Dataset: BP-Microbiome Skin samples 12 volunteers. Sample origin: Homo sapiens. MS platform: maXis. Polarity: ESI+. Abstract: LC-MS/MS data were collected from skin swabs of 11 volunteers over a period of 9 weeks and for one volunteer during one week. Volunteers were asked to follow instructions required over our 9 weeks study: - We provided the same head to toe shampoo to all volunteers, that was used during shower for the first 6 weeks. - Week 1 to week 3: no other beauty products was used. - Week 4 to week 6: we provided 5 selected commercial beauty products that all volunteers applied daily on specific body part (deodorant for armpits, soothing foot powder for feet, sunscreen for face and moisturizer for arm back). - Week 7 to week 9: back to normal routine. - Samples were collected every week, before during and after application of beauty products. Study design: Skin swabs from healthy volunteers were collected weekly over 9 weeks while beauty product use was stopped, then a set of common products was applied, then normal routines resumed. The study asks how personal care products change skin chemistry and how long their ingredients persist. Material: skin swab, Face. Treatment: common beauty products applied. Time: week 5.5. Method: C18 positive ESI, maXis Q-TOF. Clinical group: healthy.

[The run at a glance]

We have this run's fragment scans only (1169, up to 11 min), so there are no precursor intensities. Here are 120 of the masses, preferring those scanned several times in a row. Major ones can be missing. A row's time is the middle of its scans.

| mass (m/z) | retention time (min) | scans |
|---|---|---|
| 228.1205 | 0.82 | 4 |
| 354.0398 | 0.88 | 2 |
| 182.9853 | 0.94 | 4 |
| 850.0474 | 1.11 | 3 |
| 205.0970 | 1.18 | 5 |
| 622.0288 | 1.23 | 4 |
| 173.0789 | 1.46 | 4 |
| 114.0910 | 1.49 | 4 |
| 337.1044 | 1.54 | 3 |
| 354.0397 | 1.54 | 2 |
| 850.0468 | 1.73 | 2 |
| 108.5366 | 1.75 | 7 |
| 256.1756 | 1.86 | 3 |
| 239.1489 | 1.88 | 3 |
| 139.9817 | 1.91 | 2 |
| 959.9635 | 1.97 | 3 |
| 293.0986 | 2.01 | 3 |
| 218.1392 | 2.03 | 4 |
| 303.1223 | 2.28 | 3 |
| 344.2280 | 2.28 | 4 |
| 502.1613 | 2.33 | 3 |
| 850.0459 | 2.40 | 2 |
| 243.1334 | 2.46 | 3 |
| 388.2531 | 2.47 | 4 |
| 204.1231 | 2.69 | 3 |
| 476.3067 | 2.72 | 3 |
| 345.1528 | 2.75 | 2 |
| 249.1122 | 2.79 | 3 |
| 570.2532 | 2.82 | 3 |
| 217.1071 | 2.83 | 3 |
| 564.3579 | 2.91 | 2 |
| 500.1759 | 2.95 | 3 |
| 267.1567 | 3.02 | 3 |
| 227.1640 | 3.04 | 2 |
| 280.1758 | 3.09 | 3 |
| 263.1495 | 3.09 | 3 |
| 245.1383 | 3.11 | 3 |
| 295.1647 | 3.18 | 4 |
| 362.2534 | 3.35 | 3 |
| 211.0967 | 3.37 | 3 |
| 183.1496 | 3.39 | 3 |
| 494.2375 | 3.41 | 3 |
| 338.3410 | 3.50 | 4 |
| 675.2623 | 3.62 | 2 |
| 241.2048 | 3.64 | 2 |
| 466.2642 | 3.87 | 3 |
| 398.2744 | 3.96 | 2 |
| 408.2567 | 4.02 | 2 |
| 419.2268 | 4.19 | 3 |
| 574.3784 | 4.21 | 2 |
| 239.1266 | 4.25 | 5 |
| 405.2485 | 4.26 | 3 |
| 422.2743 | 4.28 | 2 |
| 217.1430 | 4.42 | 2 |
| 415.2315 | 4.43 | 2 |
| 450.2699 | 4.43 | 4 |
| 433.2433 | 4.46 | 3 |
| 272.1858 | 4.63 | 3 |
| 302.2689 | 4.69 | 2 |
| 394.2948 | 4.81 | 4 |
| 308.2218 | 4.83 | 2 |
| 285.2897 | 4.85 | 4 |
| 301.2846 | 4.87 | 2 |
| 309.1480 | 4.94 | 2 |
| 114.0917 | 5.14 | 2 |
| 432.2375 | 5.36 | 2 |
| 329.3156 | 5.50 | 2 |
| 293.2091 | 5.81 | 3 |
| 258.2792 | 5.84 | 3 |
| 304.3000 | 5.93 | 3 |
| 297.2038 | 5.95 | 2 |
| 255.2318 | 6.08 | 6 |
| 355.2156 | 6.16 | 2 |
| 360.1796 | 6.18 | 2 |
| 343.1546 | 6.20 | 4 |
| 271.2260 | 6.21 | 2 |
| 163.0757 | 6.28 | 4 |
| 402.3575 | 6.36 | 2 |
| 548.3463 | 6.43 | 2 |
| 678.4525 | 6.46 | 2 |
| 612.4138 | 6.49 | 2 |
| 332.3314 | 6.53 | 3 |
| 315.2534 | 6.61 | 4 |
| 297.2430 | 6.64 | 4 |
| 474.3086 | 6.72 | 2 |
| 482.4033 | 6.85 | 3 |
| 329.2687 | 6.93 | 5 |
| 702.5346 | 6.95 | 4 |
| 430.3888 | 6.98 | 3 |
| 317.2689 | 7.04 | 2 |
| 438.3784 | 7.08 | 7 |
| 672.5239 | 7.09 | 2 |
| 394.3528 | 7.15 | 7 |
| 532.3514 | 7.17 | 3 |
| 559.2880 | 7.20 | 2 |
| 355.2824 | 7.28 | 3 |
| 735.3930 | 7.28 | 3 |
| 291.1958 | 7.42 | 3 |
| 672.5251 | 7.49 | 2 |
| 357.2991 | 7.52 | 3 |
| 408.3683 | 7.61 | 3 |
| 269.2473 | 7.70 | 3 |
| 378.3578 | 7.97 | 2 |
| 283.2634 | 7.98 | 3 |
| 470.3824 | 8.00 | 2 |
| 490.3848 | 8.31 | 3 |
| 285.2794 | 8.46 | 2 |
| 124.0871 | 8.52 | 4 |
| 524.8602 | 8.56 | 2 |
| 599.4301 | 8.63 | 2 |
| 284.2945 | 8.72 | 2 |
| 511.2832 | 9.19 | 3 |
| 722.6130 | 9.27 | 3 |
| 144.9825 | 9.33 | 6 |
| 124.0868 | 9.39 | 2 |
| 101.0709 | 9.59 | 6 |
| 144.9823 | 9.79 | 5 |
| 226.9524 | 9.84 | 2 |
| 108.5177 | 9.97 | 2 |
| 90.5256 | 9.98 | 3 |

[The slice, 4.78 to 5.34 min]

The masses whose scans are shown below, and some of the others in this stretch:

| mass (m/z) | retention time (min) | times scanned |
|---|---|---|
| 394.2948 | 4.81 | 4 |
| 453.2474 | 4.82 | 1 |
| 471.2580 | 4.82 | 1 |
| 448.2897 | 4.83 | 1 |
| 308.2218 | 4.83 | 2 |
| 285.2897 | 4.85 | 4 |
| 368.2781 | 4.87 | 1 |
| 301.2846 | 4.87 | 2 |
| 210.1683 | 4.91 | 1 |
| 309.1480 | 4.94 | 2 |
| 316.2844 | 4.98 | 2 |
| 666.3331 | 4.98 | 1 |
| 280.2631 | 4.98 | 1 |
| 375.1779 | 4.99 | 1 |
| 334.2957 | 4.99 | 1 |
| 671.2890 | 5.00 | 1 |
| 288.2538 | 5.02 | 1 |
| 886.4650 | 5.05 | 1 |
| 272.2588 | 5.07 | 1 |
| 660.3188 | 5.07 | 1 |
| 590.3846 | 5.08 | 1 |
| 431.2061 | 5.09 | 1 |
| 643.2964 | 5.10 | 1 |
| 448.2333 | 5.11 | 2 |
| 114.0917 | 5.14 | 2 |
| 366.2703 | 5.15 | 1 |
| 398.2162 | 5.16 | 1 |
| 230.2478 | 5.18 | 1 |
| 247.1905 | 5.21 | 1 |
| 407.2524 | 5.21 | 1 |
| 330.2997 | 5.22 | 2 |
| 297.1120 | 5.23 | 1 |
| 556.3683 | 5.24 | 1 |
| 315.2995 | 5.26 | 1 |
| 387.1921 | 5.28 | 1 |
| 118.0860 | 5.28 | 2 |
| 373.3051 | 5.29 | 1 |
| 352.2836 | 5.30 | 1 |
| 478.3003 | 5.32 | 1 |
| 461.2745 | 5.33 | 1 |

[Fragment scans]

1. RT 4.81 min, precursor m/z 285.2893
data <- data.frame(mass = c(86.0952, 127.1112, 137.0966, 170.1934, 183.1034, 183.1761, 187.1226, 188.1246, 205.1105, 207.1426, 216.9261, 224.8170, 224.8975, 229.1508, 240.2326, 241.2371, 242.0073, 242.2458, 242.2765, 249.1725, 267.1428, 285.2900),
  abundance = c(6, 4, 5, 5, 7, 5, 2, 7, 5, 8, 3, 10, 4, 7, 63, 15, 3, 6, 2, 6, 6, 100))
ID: C17H37N2O+; most likely C17H36N2O as [M+H]+. No structure assigned. A better scan would help confirm this.
Peak assignments: m/z 86.0952 C5H12N+; m/z 127.1112 C8H15O+; m/z 137.0966 C9H13O+; m/z 240.2326 C15H30NO+; m/z 242.2458 C15H32NO+; m/z 285.2900 C17H37N2O+ precursor
Structure candidates for C17H36N2O [M+H]+, most likely first: 0.15 N-[3-(Dimethylamino)propyl]dodecanamide, CCCCCCCCCCCC(=O)NCCCN(C)C; 0.85 other

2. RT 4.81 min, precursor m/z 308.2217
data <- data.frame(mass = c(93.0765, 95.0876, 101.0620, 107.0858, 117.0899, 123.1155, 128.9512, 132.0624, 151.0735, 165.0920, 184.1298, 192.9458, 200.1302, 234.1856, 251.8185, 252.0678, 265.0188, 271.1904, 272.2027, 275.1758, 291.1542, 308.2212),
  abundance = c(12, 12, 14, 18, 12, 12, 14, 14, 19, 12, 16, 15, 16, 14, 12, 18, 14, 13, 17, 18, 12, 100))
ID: Best ion formula, uncertain: C18H30NO3+.

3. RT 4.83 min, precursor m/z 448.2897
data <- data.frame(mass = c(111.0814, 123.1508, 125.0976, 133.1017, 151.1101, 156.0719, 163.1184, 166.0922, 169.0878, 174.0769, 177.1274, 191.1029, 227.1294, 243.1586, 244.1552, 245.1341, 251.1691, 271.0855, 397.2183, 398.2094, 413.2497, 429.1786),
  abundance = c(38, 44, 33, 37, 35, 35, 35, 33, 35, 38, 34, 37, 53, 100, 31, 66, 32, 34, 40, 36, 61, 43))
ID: Best ion formula, uncertain: C22H42NO8+. This spectrum alone may not be enough to confirm it.

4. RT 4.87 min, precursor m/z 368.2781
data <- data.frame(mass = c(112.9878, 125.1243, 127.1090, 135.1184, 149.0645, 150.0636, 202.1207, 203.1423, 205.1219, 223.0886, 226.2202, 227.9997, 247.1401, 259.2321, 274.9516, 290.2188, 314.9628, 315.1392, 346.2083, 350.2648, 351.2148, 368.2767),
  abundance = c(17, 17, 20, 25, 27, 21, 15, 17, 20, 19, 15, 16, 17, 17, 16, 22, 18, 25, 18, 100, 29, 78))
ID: Best ion formula, uncertain: C21H38NO4+. A better scan would help confirm this. Much of the strong signal is not assigned to this ion.

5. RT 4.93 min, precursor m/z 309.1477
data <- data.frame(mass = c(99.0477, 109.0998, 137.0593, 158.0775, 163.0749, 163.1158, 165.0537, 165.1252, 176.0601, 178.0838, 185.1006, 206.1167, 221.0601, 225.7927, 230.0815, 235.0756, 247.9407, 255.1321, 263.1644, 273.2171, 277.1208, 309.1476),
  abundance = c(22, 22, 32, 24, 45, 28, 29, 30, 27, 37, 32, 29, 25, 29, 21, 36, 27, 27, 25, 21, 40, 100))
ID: Best ion formula, uncertain: C20H21O3+. A better scan would help confirm this. Much of the strong signal is not assigned to this ion.

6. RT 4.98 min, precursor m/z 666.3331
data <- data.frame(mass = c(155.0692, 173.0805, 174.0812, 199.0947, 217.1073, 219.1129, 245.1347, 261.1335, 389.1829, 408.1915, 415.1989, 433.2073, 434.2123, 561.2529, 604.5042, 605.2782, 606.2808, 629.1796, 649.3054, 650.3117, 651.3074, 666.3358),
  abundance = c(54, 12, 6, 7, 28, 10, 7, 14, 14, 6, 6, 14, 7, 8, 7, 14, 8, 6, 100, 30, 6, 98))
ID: C30H52NO15+; most likely C30H48O15 as [M+NH4]+. No structure assigned. A better scan would help confirm this.
Peak assignments: m/z 155.0692 C8H11O3+; m/z 173.0805 C8H13O4+; m/z 199.0947 C10H15O4+; m/z 217.1073 C10H17O5+; m/z 261.1335 C12H21O6+; m/z 389.1829 C18H29O9+; m/z 415.1989 C20H31O9+; m/z 433.2073 C20H33O10+; m/z 561.2529 C26H41O13+; m/z 605.2782 C28H45O14+; m/z 649.3054 C30H49O15+; m/z 666.3358 C30H52NO15+ precursor
Structure candidates for C30H48O15 [M+NH4]+, most likely first: 0.17 O=C1CCCCC(=O)OCCOCCOC(=O)CCCCC(=O)OCCOCCOC(=O)CCCCC(=O)OCCOCCO1 (in silico); 0.83 other

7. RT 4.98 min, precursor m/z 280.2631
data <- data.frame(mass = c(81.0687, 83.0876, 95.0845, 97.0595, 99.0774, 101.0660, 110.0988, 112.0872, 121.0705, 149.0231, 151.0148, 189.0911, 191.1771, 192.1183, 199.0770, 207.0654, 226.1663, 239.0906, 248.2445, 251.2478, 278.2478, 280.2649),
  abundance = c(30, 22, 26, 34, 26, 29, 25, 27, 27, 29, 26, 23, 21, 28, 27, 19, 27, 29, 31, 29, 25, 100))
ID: Best ion formula, uncertain: C18H34NO+. A better scan would help confirm this. Much of the strong signal is not assigned to this ion.

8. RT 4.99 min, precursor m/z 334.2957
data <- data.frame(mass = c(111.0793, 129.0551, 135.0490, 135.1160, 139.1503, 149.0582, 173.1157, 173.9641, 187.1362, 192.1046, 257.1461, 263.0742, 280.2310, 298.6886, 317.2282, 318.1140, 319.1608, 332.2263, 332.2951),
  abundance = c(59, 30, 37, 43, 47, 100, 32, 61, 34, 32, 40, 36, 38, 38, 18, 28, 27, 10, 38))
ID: Best ion formula, uncertain: C18H40NO4+. A better scan would help confirm this. Much of the strong signal is not assigned to this ion.

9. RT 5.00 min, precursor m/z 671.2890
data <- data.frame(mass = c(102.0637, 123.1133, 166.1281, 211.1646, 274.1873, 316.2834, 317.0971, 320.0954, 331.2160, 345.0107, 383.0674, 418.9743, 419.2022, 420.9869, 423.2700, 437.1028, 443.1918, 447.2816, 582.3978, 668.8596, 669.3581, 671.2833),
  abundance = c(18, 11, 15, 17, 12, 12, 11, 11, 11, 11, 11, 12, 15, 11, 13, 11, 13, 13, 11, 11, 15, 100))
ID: Elutes with scan 6, and the two masses fit one molecule, C30H48O15, as [M+NH4]+ there and [M+Na]+ here. So this ion is probably C30H48NaO15+.

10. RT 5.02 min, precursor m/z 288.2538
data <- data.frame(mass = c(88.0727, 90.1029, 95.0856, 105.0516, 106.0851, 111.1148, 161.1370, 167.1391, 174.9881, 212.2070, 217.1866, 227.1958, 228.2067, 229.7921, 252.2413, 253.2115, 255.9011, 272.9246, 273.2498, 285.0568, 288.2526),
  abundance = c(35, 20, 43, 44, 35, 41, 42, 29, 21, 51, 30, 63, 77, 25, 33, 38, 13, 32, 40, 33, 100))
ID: Tentatively Lauryl diethanolamide, CCCCCCCCCCCC(=O)N(CCO)CCO or a related isomer (C16H33NO3, [M+H]+). Much of the strong signal is not assigned to this ion.

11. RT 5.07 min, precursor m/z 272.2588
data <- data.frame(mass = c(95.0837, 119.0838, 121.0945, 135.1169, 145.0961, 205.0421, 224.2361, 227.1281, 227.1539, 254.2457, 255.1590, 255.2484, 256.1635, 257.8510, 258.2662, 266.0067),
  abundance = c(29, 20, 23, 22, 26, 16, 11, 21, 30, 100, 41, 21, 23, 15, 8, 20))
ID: Best ion formula, uncertain: C16H34NO2+. Much of the strong signal is not assigned to this ion.

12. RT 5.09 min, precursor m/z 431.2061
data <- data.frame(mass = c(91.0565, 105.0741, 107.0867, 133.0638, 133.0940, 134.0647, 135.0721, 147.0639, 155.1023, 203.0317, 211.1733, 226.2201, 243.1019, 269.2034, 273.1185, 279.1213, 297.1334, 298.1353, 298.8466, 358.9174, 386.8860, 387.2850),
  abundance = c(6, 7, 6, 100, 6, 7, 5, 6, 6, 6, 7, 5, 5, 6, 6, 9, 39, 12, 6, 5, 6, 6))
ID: Best ion formula, uncertain: C24H31O7+.
Peak assignments: m/z 107.0867 C8H11+; m/z 133.0638 C9H9O+; m/z 147.0639 C6H11O4+; m/z 243.1019 C15H15O3+; m/z 279.1213 C15H19O5+; m/z 297.1334 C15H21O6+

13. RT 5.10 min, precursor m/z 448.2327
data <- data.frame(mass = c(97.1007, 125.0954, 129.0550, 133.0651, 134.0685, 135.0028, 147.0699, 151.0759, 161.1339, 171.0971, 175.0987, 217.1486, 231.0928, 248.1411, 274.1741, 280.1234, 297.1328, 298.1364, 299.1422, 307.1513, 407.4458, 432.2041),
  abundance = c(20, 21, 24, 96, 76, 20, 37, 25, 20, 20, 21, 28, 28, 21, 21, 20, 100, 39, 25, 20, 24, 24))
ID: Best ion formula, uncertain: C24H34NO7+. This ion alone may not settle the call.
Peak assignments: m/z 97.1007 C7H13+; m/z 125.0954 C8H13O+; m/z 129.0550 C6H9O3+; m/z 133.0651 C9H9O+; m/z 151.0759 C9H11O2+; m/z 297.1328 C15H21O6+; m/z 299.1422 C22H19O+; m/z 307.1513 C17H23O5+; m/z 432.2041 C23H30NO7+

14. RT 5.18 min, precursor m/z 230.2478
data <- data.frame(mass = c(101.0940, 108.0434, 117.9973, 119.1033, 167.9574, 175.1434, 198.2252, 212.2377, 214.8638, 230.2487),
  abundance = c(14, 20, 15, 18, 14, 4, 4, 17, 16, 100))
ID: Best ion formula, uncertain: C14H32NO+.

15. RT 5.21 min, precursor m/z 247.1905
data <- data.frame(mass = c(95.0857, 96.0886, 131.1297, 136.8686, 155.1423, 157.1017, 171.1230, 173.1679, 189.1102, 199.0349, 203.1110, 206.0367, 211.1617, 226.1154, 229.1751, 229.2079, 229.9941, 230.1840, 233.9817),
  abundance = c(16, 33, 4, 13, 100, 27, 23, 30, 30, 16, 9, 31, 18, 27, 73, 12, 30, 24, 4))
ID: A weak lead: MG 10:0, C13H26O4, [M+H]+. Much of the strong signal is not assigned to this ion.

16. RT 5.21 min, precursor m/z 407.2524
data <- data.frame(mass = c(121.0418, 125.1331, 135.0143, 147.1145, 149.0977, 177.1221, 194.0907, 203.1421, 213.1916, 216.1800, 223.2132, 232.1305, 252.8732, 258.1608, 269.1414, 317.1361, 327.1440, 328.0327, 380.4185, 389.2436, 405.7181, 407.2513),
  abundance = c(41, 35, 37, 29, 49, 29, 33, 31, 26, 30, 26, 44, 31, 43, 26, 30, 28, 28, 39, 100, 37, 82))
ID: Mass differences fit H2O to 389.2436. Low-mass fragments fit 125.1331 C9H17+. No formula scored well. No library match.

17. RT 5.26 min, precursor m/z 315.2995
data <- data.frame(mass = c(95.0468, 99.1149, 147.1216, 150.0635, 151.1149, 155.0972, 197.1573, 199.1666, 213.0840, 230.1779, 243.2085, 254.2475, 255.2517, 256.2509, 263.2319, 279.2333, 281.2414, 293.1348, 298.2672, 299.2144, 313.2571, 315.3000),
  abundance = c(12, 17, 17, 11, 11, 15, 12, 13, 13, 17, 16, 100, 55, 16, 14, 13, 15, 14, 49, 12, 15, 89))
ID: Best ion formula, uncertain: C18H39N2O2+. This ion alone may not settle the call. Much of the strong signal is not assigned to this ion.

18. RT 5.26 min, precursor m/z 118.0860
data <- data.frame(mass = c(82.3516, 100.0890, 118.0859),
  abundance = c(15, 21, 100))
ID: Best ion formula, uncertain: C5H12NO2+. A better scan would help confirm this.

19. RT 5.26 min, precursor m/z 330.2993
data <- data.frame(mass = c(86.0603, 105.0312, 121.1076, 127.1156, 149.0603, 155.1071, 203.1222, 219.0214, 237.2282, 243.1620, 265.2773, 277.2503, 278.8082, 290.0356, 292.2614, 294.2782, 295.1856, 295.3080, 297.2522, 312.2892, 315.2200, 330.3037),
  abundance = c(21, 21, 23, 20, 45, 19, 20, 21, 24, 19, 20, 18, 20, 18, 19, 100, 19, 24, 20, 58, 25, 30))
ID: Best ion formula, uncertain: C19H40NO3+. Much of the strong signal is not assigned to this ion.

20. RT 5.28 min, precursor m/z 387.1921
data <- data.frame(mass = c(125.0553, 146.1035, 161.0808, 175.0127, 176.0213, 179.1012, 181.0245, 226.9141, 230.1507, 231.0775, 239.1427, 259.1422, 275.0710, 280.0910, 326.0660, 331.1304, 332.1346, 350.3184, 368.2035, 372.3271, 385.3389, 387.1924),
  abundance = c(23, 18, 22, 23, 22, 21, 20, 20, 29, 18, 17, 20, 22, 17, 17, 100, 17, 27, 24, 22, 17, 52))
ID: [M+H]+ of C21H26N2O5; best candidate, uncertain: C#CCCCCC(=O)NC(=O)CC(NC(=O)CCc1ccc(C)cc1)C(=O)O. A better scan would help confirm this.
Peak assignments: m/z 125.0553 C2H9N2O4+; m/z 161.0808 C7H13O4+; m/z 179.1012 C6H15N2O4+; m/z 181.0245 C7H5N2O4+; m/z 231.0775 C12H11N2O3+; m/z 239.1427 C17H19O+; m/z 259.1422 C15H19N2O2+; m/z 331.1304 C17H19N2O5+
Structure candidates for C21H26N2O5 [M+H]+, most likely first: 0.65 C#CCCCCC(=O)NC(=O)CC(NC(=O)CCc1ccc(C)cc1)C(=O)O; 0.35 other

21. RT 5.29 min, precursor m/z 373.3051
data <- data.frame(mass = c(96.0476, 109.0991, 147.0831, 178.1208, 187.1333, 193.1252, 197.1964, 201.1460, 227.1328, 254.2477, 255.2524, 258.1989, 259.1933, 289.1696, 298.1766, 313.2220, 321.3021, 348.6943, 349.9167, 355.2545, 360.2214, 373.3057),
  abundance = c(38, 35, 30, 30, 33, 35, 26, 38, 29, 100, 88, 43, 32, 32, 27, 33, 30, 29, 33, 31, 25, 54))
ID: Best ion formula, uncertain: C20H41N2O4+. A better scan would help confirm this.

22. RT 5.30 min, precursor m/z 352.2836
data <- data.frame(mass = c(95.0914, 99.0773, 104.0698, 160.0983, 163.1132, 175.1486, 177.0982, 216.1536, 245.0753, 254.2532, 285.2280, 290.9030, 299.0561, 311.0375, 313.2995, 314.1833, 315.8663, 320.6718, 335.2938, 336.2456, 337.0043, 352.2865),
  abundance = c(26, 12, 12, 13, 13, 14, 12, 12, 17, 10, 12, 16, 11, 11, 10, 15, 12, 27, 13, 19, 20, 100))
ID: Best ion formula, uncertain: C21H38NO3+. A better scan would help confirm this. Much of the strong signal is not assigned to this ion.

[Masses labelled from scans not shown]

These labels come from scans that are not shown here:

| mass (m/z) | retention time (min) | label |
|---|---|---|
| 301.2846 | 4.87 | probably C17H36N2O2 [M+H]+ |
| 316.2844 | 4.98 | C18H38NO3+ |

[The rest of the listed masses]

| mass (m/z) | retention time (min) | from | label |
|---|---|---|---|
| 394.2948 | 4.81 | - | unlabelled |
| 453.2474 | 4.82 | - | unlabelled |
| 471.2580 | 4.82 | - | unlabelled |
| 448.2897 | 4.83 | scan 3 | tentatively C22H42NO8+ |
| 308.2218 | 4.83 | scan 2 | tentatively C18H30NO3+ |
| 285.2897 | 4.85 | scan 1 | probably C17H36N2O [M+H]+ |
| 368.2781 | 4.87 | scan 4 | tentatively C21H38NO4+ (the spectrum may be mixed) |
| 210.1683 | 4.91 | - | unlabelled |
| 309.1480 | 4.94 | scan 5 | tentatively C20H21O3+ (the spectrum may be mixed) |
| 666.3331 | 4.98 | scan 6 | probably C30H48O15 [M+NH4]+ |
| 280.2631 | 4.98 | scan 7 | tentatively C18H34NO+ (the spectrum may be mixed) |
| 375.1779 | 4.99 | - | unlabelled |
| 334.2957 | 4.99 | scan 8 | tentatively C18H40NO4+ (the spectrum may be mixed) |
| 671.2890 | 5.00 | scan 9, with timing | probably [M+Na]+ of the molecule that gives 666.3331 (C30H48O15) |
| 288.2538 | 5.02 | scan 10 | tentatively Lauryl diethanolamide or an isomer, C16H33NO3 [M+H]+ (the spectrum may be mixed), usually a lab contaminant |
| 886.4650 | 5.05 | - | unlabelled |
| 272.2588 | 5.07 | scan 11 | tentatively C16H34NO2+ (the spectrum may be mixed) |
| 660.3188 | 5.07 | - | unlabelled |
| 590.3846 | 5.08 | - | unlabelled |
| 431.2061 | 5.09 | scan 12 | tentatively C24H31O7+ |
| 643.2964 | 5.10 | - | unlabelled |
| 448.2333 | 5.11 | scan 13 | tentatively C24H34NO7+ |
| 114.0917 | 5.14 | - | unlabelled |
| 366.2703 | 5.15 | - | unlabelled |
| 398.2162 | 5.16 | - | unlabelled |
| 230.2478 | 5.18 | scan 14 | tentatively C14H32NO+ |
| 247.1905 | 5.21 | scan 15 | tentatively MG 10:0, C13H26O4 [M+H]+ (the spectrum may be mixed) |
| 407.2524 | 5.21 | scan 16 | unlabelled |
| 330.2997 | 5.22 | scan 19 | tentatively C19H40NO3+ (the spectrum may be mixed) |
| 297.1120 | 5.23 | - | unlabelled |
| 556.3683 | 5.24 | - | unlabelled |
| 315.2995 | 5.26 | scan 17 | tentatively C18H39N2O2+ (the spectrum may be mixed) |
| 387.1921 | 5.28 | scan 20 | tentatively C#CCCCCC(=O)NC(=O)CC(NC(=O)CCc1ccc(C)cc1)C(=O)O, C21H26N2O5 [M+H]+ |
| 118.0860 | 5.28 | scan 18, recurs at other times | tentatively C5H12NO2+ (perhaps background, or a peak's tail) |
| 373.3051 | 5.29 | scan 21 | tentatively C20H41N2O4+ |
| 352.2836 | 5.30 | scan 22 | tentatively C21H38NO3+ (the spectrum may be mixed) |
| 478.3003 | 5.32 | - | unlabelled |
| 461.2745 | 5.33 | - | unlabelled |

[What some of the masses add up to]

- At 4.98 min, 2 masses probably come from one molecule, C30H48O15: 666.3331 [M+NH4]+ and 671.2890 [M+Na]+.